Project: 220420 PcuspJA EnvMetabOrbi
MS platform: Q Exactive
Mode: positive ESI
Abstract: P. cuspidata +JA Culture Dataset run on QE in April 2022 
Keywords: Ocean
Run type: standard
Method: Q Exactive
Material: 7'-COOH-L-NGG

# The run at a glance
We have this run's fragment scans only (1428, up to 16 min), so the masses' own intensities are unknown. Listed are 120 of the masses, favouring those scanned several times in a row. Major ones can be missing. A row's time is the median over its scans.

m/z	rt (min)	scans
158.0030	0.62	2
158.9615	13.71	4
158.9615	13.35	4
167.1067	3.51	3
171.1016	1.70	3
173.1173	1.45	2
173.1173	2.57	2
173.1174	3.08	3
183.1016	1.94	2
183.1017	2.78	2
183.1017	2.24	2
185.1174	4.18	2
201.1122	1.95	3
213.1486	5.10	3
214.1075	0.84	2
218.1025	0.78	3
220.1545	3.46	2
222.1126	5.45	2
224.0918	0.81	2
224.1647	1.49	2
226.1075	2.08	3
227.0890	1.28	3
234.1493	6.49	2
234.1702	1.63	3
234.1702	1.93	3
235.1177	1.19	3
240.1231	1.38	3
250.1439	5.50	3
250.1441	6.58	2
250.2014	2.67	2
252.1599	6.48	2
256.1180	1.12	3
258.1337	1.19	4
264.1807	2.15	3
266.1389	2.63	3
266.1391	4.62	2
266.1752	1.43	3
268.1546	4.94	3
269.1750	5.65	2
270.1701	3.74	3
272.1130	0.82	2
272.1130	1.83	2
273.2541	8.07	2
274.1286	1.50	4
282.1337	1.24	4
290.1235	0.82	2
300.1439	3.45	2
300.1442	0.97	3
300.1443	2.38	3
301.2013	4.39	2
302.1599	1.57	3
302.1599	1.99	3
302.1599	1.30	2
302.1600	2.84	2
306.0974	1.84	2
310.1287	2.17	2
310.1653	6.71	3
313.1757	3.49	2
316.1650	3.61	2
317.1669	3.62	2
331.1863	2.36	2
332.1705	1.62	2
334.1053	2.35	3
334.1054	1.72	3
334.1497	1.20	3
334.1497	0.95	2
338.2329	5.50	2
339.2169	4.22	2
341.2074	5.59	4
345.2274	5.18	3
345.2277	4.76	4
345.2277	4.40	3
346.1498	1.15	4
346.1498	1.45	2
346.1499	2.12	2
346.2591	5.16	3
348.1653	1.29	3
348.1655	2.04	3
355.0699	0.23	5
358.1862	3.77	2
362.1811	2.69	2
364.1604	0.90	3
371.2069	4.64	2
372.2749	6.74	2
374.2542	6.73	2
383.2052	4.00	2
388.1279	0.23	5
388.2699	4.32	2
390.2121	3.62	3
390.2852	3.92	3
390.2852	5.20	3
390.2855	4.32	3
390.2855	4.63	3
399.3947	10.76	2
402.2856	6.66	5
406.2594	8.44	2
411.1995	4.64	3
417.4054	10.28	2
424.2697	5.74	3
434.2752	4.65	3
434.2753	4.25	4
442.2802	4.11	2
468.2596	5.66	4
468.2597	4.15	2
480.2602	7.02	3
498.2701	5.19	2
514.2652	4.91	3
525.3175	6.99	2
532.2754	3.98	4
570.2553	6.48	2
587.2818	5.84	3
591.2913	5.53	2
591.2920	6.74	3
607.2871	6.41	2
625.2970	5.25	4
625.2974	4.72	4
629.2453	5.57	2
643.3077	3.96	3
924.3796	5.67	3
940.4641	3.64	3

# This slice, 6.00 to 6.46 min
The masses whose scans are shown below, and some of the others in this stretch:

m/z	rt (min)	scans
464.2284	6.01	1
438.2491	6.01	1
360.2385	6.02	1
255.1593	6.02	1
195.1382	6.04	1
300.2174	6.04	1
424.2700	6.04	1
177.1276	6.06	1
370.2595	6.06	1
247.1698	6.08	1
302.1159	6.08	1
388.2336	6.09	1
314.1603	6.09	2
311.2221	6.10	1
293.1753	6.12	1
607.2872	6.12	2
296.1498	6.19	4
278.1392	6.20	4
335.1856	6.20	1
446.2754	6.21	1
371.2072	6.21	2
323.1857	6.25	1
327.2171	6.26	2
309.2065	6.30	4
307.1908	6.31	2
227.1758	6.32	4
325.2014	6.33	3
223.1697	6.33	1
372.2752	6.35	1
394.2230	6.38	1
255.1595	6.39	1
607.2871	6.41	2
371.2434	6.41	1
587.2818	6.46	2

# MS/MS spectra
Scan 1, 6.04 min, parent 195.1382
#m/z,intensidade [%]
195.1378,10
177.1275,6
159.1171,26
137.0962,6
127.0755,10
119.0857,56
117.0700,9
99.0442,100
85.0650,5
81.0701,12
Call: Ion formula C12H19O2+; adduct and structure open.
Fragment ions: 81.0701 = C6H9+ | 85.0650 = C5H9O+ | 99.0442 = C5H7O2+ | 117.0700 = C9H9+ | 119.0857 = C9H11+ | 127.0755 = C7H11O2+ | 159.1171 = C12H15+ | 177.1275 = C12H17O+ | 195.1378 = C12H19O2+ precursor

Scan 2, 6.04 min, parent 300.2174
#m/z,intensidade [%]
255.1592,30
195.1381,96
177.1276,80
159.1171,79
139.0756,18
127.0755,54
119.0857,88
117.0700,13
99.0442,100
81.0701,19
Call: Best ion formula, uncertain: C16H30NO4+.
Fragment ions: 81.0701 = C6H9+ | 99.0442 = C5H7O2+ | 117.0700 = C9H9+ | 119.0857 = C9H11+ | 127.0755 = C7H11O2+ | 139.0756 = C8H11O2+ | 159.1171 = C12H15+ | 195.1381 = C12H19O2+ | 255.1592 = C14H23O4+

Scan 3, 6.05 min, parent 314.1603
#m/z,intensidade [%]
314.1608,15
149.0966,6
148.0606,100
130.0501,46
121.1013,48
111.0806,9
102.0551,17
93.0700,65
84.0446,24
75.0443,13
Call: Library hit: CC(=CCNC(CCC(=O)O)C(=O)O)CCC=C(C)C(=O)O; C15H23NO6; [M+H]+. A positional isomer or stereoisomer could give the same spectrum.
Fragment ions: 75.0443 = C3H7O2+ | 84.0446 = C4H6NO+ | 93.0700 = C7H9+ | 102.0551 = C4H8NO2+ | 111.0806 = C7H11O+ | 130.0501 = C5H8NO3+ | 148.0606 = C5H10NO4+ | 149.0966 = C10H13O+ | 314.1608 = C15H24NO6+ precursor

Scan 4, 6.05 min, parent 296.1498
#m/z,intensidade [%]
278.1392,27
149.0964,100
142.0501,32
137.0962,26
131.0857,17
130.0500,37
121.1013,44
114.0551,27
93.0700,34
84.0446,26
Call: Ion formula C15H22NO5+; adduct and structure open.
Fragment ions: 84.0446 = C4H6NO+ | 93.0700 = C7H9+ | 114.0551 = C5H8NO2+ | 130.0500 = C5H8NO3+ | 131.0857 = C10H11+ | 142.0501 = C6H8NO3+ | 149.0964 = C10H13O+ | 278.1392 = C15H20NO4+

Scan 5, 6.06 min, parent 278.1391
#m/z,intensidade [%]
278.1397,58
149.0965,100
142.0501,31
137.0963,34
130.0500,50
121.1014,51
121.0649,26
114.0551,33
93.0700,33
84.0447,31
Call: Ion formula C15H20NO4+; adduct and structure open.
Fragment ions: 84.0447 = C4H6NO+ | 93.0700 = C7H9+ | 114.0551 = C5H8NO2+ | 121.0649 = C8H9O+ | 130.0500 = C5H8NO3+ | 142.0501 = C6H8NO3+ | 149.0965 = C10H13O+ | 278.1397 = C15H20NO4+ precursor

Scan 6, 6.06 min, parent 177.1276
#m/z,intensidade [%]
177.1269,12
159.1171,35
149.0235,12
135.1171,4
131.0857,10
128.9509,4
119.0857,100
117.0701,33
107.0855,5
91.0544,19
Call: Ion formula C12H17O+; adduct and structure open.
Fragment ions: 91.0544 = C7H7+ | 107.0855 = C8H11+ | 117.0701 = C9H9+ | 119.0857 = C9H11+ | 131.0857 = C10H11+ | 159.1171 = C12H15+ | 177.1269 = C12H17O+ precursor

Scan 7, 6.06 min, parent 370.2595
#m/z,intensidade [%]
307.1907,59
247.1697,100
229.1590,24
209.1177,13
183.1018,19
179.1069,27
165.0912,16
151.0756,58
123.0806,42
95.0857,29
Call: Fragments with one fitting formula: 165.0912 C10H13O2+, 151.0756 C9H11O2+, 123.0806 C8H11O+, 95.0857 C7H11+. Ranked ion formulas (unconfirmed): C20H36NO5+ 0.45. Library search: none.

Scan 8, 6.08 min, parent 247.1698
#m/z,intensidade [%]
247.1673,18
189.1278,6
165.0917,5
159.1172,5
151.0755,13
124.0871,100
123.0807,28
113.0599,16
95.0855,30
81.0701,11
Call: Best ion formula, uncertain: C16H23O2+.

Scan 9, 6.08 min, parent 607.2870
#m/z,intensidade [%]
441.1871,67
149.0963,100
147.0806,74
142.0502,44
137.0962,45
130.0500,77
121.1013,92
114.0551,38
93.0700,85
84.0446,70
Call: Ranked ion formulas (unconfirmed): C30H43N2O11+ 0.75. Top candidate: [M+H]+ of C30H42N2O11. Assuming C30H43N2O11+: fragments: 441.1871 C20H29N2O9+, 149.0963 C10H13O+, 147.0806 C10H11O+, 142.0502 C6H8NO3+, 130.0500 C5H8NO3+, 114.0551 C5H8NO2+, 93.0700 C7H9+, 84.0446 C4H6NO+. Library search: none.

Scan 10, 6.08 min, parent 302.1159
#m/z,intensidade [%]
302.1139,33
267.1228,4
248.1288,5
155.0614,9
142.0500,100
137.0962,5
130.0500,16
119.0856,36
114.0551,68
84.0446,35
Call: Fragments with one fitting formula: 142.0500 C6H8NO3+, 130.0500 C5H8NO3+, 119.0856 C9H11+, 114.0551 C5H8NO2+, 84.0446 C4H6NO+. No confident formula. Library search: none.

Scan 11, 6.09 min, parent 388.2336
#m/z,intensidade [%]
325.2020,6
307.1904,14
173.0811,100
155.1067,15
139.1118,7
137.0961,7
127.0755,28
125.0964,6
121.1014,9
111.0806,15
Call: Best ion formula, uncertain: C19H34NO7+.
Fragment ions: 111.0806 = C7H11O+ | 125.0964 = C8H13O+ | 127.0755 = C7H11O2+ | 139.1118 = C9H15O+ | 155.1067 = C9H15O2+ | 173.0811 = C8H13O4+ | 307.1904 = C18H27O4+ | 325.2020 = C18H29O5+

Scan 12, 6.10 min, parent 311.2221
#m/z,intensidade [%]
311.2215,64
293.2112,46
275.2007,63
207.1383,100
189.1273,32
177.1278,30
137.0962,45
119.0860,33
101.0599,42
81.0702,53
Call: Ion formula C18H31O4+; adduct and structure open.
Fragment ions: 81.0702 = C6H9+ | 101.0599 = C5H9O2+ | 119.0860 = C9H11+ | 177.1278 = C12H17O+ | 207.1383 = C13H19O2+ | 275.2007 = C18H27O2+ | 293.2112 = C18H29O3+ | 311.2215 = C18H31O4+ precursor

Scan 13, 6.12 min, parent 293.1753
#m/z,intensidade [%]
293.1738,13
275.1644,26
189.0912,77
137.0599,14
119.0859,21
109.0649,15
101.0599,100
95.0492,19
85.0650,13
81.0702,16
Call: Ion formula C17H25O4+; adduct and structure open.
Fragment ions: 81.0702 = C6H9+ | 85.0650 = C5H9O+ | 95.0492 = C6H7O+ | 101.0599 = C5H9O2+ | 109.0649 = C7H9O+ | 119.0859 = C9H11+ | 137.0599 = C8H9O2+ | 189.0912 = C12H13O2+ | 275.1644 = C17H23O3+ | 293.1738 = C17H25O4+ precursor

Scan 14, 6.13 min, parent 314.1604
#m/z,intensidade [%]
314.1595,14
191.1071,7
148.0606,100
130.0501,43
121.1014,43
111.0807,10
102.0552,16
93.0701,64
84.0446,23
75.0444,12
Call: [M+H]+ of C15H23NO6; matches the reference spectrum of CC(=CCNC(CCC(=O)O)C(=O)O)CCC=C(C)C(=O)O. Isomers are not excluded.
Fragment ions: 75.0444 = C3H7O2+ | 84.0446 = C4H6NO+ | 93.0701 = C7H9+ | 102.0552 = C4H8NO2+ | 111.0807 = C7H11O+ | 130.0501 = C5H8NO3+ | 148.0606 = C5H10NO4+ | 314.1595 = C15H24NO6+ precursor

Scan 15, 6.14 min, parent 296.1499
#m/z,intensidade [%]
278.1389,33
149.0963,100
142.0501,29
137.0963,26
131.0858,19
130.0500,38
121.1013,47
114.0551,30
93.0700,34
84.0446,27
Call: Ion formula C15H22NO5+; adduct and structure open.
Fragment ions: 84.0446 = C4H6NO+ | 93.0700 = C7H9+ | 114.0551 = C5H8NO2+ | 130.0500 = C5H8NO3+ | 131.0858 = C10H11+ | 142.0501 = C6H8NO3+ | 149.0963 = C10H13O+ | 278.1389 = C15H20NO4+

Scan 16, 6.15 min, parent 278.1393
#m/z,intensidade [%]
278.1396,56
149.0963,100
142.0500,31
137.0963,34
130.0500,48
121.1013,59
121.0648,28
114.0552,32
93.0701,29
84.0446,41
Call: Ion formula C15H20NO4+; adduct and structure open.
Fragment ions: 84.0446 = C4H6NO+ | 93.0701 = C7H9+ | 114.0552 = C5H8NO2+ | 121.0648 = C8H9O+ | 130.0500 = C5H8NO3+ | 142.0500 = C6H8NO3+ | 149.0963 = C10H13O+ | 278.1396 = C15H20NO4+ precursor

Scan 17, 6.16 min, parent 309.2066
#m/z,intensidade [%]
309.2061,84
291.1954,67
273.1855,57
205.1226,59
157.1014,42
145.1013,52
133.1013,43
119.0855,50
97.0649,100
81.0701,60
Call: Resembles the [M+H]+ spectrum of Verrucarol (CC1=CC2OC3CC(O)C(C)(C2(CO)CC1)C31CO1, m/z 267.1591); the precursor differs by +C3H6. 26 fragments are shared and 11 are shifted. Ion C18H29O4+, neutral C18H28O4. The formula is firmer than the structure.
Fragment ions: 81.0701 = C6H9+ | 97.0649 = C6H9O+ | 119.0855 = C9H11+ | 133.1013 = C10H13+ | 145.1013 = C11H13+ | 157.1014 = C12H13+ | 205.1226 = C13H17O2+ | 273.1855 = C18H25O2+ | 291.1954 = C18H27O3+ | 309.2061 = C18H29O4+ precursor

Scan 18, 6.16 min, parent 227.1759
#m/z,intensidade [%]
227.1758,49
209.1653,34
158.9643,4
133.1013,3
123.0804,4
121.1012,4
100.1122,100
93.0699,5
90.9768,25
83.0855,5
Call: Ion formula C12H23N2O2+; adduct and structure open.
Fragment ions: 83.0855 = C6H11+ | 93.0699 = C7H9+ | 100.1122 = C6H14N+ | 123.0804 = C8H11O+ | 209.1653 = C12H21N2O+ | 227.1758 = C12H23N2O2+ precursor

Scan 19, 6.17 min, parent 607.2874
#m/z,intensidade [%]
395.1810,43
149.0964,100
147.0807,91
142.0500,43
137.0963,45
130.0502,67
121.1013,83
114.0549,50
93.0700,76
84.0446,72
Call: Ranked ion formulas (unconfirmed): C30H43N2O11+ 0.53; C31H47N2O6S2+ 0.13. Assuming C30H43N2O11+: peaks explained: 395.1810 C19H27N2O7+, 149.0964 C10H13O+, 147.0807 C10H11O+, 142.0500 C6H8NO3+, 130.0502 C5H8NO3+, 114.0549 C5H8NO2+, 93.0700 C7H9+, 84.0446 C4H6NO+. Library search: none.

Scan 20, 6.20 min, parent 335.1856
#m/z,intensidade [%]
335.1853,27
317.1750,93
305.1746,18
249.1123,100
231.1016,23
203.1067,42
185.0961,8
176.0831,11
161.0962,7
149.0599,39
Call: Ion formula C19H27O5+; adduct and structure open.
Fragment ions: 149.0599 = C9H9O2+ | 161.0962 = C11H13O+ | 176.0831 = C11H12O2+• | 185.0961 = C13H13O+ | 203.1067 = C13H15O2+ | 231.1016 = C14H15O3+ | 249.1123 = C14H17O4+ | 305.1746 = C18H25O4+ | 317.1750 = C19H25O4+ | 335.1853 = C19H27O5+ precursor

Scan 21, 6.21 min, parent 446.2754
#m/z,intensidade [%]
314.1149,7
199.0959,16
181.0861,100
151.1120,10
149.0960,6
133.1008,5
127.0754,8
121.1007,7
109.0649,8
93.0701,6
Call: Fragments with one fitting formula: 151.1120 C10H15O+, 149.0960 C10H13O+, 127.0754 C7H11O2+, 109.0649 C7H9O+, 93.0701 C7H9+. No confident formula. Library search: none.

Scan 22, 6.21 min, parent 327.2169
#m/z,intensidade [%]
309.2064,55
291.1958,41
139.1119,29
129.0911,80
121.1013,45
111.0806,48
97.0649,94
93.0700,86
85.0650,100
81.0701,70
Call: Ion formula C18H31O5+; adduct and structure open.
Fragment ions: 81.0701 = C6H9+ | 85.0650 = C5H9O+ | 93.0700 = C7H9+ | 97.0649 = C6H9O+ | 111.0806 = C7H11O+ | 129.0911 = C7H13O2+ | 139.1119 = C9H15O+ | 291.1958 = C18H27O3+ | 309.2064 = C18H29O4+

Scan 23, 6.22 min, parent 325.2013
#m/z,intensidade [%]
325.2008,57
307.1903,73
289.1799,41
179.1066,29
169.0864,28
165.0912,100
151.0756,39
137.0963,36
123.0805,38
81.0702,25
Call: Ion formula C18H29O5+; adduct and structure open.
Fragment ions: 81.0702 = C6H9+ | 123.0805 = C8H11O+ | 151.0756 = C9H11O2+ | 165.0912 = C10H13O2+ | 169.0864 = C9H13O3+ | 179.1066 = C11H15O2+ | 289.1799 = C18H25O3+ | 307.1903 = C18H27O4+ | 325.2008 = C18H29O5+ precursor

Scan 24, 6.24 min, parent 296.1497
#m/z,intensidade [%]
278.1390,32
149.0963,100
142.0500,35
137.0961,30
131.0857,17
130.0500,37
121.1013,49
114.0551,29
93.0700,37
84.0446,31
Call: Ion formula C15H22NO5+; adduct and structure open.
Fragment ions: 84.0446 = C4H6NO+ | 93.0700 = C7H9+ | 114.0551 = C5H8NO2+ | 130.0500 = C5H8NO3+ | 131.0857 = C10H11+ | 142.0500 = C6H8NO3+ | 149.0963 = C10H13O+ | 278.1390 = C15H20NO4+

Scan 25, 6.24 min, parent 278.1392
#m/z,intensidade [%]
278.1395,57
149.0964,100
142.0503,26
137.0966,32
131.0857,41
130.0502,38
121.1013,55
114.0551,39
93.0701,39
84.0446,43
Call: Ion formula C15H20NO4+; adduct and structure open.
Fragment ions: 84.0446 = C4H6NO+ | 93.0701 = C7H9+ | 114.0551 = C5H8NO2+ | 130.0502 = C5H8NO3+ | 131.0857 = C10H11+ | 142.0503 = C6H8NO3+ | 149.0964 = C10H13O+ | 278.1395 = C15H20NO4+ precursor

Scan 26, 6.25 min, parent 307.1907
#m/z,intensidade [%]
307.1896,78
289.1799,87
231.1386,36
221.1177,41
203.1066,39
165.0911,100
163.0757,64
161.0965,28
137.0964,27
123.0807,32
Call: Ion formula C18H27O4+; adduct and structure open.
Fragment ions: 123.0807 = C8H11O+ | 161.0965 = C11H13O+ | 163.0757 = C10H11O2+ | 165.0911 = C10H13O2+ | 203.1066 = C13H15O2+ | 221.1177 = C13H17O3+ | 231.1386 = C15H19O2+ | 289.1799 = C18H25O3+ | 307.1896 = C18H27O4+ precursor

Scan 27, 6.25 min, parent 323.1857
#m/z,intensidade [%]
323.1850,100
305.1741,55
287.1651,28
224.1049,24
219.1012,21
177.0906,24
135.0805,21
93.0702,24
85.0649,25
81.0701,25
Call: Ion formula C18H27O5+; adduct and structure open.
Fragment ions: 81.0701 = C6H9+ | 85.0649 = C5H9O+ | 93.0702 = C7H9+ | 135.0805 = C9H11O+ | 177.0906 = C11H13O2+ | 219.1012 = C13H15O3+ | 224.1049 = C12H16O4+• | 287.1651 = C18H23O3+ | 323.1850 = C18H27O5+ precursor

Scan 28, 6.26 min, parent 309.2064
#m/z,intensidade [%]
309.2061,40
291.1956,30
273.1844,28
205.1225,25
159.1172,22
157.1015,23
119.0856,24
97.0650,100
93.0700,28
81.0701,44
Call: Ion formula C18H29O4+; adduct and structure open.
Fragment ions: 81.0701 = C6H9+ | 93.0700 = C7H9+ | 97.0650 = C6H9O+ | 119.0856 = C9H11+ | 157.1015 = C12H13+ | 159.1172 = C12H15+ | 205.1225 = C13H17O2+ | 273.1844 = C18H25O2+ | 291.1956 = C18H27O3+ | 309.2061 = C18H29O4+ precursor

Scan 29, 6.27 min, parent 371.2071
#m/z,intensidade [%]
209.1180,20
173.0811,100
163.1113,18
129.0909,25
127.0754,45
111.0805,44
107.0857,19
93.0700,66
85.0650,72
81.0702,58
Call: Formula only (level 4): ion C19H31O7+; adduct uncertain.
Fragment ions: 81.0702 = C6H9+ | 85.0650 = C5H9O+ | 93.0700 = C7H9+ | 107.0857 = C8H11+ | 111.0805 = C7H11O+ | 127.0754 = C7H11O2+ | 129.0909 = C7H13O2+ | 163.1113 = C11H15O+ | 173.0811 = C8H13O4+ | 209.1180 = C12H17O3+

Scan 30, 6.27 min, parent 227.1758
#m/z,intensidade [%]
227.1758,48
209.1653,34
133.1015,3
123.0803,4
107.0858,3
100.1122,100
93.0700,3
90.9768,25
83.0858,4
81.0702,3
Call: Ion formula C12H23N2O2+; adduct and structure open.
Fragment ions: 83.0858 = C6H11+ | 100.1122 = C6H14N+ | 209.1653 = C12H21N2O+ | 227.1758 = C12H23N2O2+ precursor

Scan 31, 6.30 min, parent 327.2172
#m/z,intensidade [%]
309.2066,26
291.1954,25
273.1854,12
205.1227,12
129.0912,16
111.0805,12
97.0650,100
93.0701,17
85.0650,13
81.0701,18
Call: Ion formula C18H31O5+; adduct and structure open.
Fragment ions: 81.0701 = C6H9+ | 85.0650 = C5H9O+ | 93.0701 = C7H9+ | 97.0650 = C6H9O+ | 111.0805 = C7H11O+ | 129.0912 = C7H13O2+ | 273.1854 = C18H25O2+ | 291.1954 = C18H27O3+ | 309.2066 = C18H29O4+

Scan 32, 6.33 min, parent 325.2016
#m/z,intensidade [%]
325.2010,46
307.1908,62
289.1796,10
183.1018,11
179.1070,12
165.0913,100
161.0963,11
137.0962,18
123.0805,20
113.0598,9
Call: Ion formula C18H29O5+; adduct and structure open.
Fragment ions: 113.0598 = C6H9O2+ | 123.0805 = C8H11O+ | 161.0963 = C11H13O+ | 165.0913 = C10H13O2+ | 179.1070 = C11H15O2+ | 183.1018 = C10H15O3+ | 289.1796 = C18H25O3+ | 307.1908 = C18H27O4+ | 325.2010 = C18H29O5+ precursor

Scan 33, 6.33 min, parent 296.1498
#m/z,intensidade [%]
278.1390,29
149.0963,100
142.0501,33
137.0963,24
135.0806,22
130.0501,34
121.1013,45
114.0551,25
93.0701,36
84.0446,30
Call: Ion formula C15H22NO5+; adduct and structure open.
Fragment ions: 84.0446 = C4H6NO+ | 93.0701 = C7H9+ | 114.0551 = C5H8NO2+ | 130.0501 = C5H8NO3+ | 135.0806 = C9H11O+ | 142.0501 = C6H8NO3+ | 149.0963 = C10H13O+ | 278.1390 = C15H20NO4+

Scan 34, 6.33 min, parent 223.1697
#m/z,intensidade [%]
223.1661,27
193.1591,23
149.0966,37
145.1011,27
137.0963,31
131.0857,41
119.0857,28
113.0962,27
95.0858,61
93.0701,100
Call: Likely formula C14H22O2 ([M+H]+, ion C14H23O2+).
Fragment ions: 93.0701 = C7H9+ | 95.0858 = C7H11+ | 113.0962 = C7H13O+ | 119.0857 = C9H11+ | 145.1011 = C11H13+ | 149.0966 = C10H13O+ | 193.1591 = C13H21O+

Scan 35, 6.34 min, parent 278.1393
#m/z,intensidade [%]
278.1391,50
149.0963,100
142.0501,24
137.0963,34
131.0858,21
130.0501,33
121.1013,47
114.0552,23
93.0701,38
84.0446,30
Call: Ion formula C15H20NO4+; adduct and structure open.
Fragment ions: 84.0446 = C4H6NO+ | 93.0701 = C7H9+ | 114.0552 = C5H8NO2+ | 130.0501 = C5H8NO3+ | 131.0858 = C10H11+ | 142.0501 = C6H8NO3+ | 149.0963 = C10H13O+ | 278.1391 = C15H20NO4+ precursor

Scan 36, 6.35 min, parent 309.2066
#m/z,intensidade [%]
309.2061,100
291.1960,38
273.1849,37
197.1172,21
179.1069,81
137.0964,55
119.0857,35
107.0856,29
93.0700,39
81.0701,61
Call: Ion formula C18H29O4+; adduct and structure open.
Fragment ions: 81.0701 = C6H9+ | 93.0700 = C7H9+ | 107.0856 = C8H11+ | 119.0857 = C9H11+ | 179.1069 = C11H15O2+ | 197.1172 = C11H17O3+ | 273.1849 = C18H25O2+ | 291.1960 = C18H27O3+ | 309.2061 = C18H29O4+ precursor

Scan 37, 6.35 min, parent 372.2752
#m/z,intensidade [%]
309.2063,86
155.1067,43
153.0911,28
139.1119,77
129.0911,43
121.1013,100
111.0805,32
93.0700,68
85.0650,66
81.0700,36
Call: Ion formula C20H38NO5+; adduct and structure open.
Fragment ions: 81.0700 = C6H9+ | 85.0650 = C5H9O+ | 93.0700 = C7H9+ | 111.0805 = C7H11O+ | 129.0911 = C7H13O2+ | 139.1119 = C9H15O+ | 153.0911 = C9H13O2+ | 155.1067 = C9H15O2+ | 309.2063 = C18H29O4+

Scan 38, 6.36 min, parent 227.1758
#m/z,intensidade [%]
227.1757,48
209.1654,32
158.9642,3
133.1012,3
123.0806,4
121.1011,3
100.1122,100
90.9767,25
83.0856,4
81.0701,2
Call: Ion formula C12H23N2O2+; adduct and structure open.
Fragment ions: 100.1122 = C6H14N+ | 123.0806 = C8H11O+ | 209.1654 = C12H21N2O+ | 227.1757 = C12H23N2O2+ precursor

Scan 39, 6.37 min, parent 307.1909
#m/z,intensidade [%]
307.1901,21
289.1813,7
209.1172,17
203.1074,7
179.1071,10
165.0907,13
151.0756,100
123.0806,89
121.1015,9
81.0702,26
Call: Ion formula C18H27O4+; adduct and structure open.
Fragment ions: 81.0702 = C6H9+ | 123.0806 = C8H11O+ | 151.0756 = C9H11O2+ | 165.0907 = C10H13O2+ | 179.1071 = C11H15O2+ | 203.1074 = C13H15O2+ | 209.1172 = C12H17O3+ | 307.1901 = C18H27O4+ precursor

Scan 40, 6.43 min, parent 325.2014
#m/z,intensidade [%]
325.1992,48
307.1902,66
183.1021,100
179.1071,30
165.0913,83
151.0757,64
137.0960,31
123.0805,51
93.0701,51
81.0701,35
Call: Ion formula C18H29O5+; adduct and structure open.
Fragment ions: 81.0701 = C6H9+ | 93.0701 = C7H9+ | 123.0805 = C8H11O+ | 151.0757 = C9H11O2+ | 165.0913 = C10H13O2+ | 179.1071 = C11H15O2+ | 183.1021 = C10H15O3+ | 307.1902 = C18H27O4+ | 325.1992 = C18H29O5+ precursor

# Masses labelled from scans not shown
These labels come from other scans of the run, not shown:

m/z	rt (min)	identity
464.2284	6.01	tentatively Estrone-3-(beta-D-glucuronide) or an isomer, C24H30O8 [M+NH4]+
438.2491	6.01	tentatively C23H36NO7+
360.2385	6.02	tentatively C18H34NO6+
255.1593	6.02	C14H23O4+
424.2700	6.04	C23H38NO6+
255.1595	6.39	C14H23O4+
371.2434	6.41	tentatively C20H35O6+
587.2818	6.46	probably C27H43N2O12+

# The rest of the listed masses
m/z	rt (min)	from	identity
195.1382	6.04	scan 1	C12H19O2+
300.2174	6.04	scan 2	tentatively C16H30NO4+
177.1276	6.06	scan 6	C12H17O+
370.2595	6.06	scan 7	no label
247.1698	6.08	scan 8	tentatively C16H23O2+
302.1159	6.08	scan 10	no label
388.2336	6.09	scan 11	tentatively C19H34NO7+
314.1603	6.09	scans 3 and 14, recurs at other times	putatively CC(=CCNC(CCC(=O)O)C(=O)O)CCC=C(C)C(=O)O, C15H23NO6 [M+H]+ (perhaps background, or a peak's tail)
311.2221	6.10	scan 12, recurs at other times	C18H31O4+ (perhaps background, or a peak's tail)
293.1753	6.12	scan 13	C17H25O4+
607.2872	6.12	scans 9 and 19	no label
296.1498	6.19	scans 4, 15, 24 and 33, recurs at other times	C15H22NO5+ (perhaps background, or a peak's tail)
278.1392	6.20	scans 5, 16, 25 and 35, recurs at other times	C15H20NO4+ (perhaps background, or a peak's tail)
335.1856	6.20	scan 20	C19H27O5+
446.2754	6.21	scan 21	no label
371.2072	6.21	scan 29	C19H31O7+
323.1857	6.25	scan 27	C18H27O5+
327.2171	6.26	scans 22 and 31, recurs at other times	C18H31O5+ (perhaps background, or a peak's tail)
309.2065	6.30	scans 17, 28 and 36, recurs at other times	probably C18H28O4 [M+H]+ (perhaps background, or a peak's tail)
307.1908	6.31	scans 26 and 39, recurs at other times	C18H27O4+ (perhaps background, or a peak's tail)
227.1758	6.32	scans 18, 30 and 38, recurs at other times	C12H23N2O2+ (perhaps background, or a peak's tail)
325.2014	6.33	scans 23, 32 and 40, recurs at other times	C18H29O5+ (perhaps background, or a peak's tail)
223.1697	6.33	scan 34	probably C14H22O2 [M+H]+
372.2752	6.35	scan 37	C20H38NO5+
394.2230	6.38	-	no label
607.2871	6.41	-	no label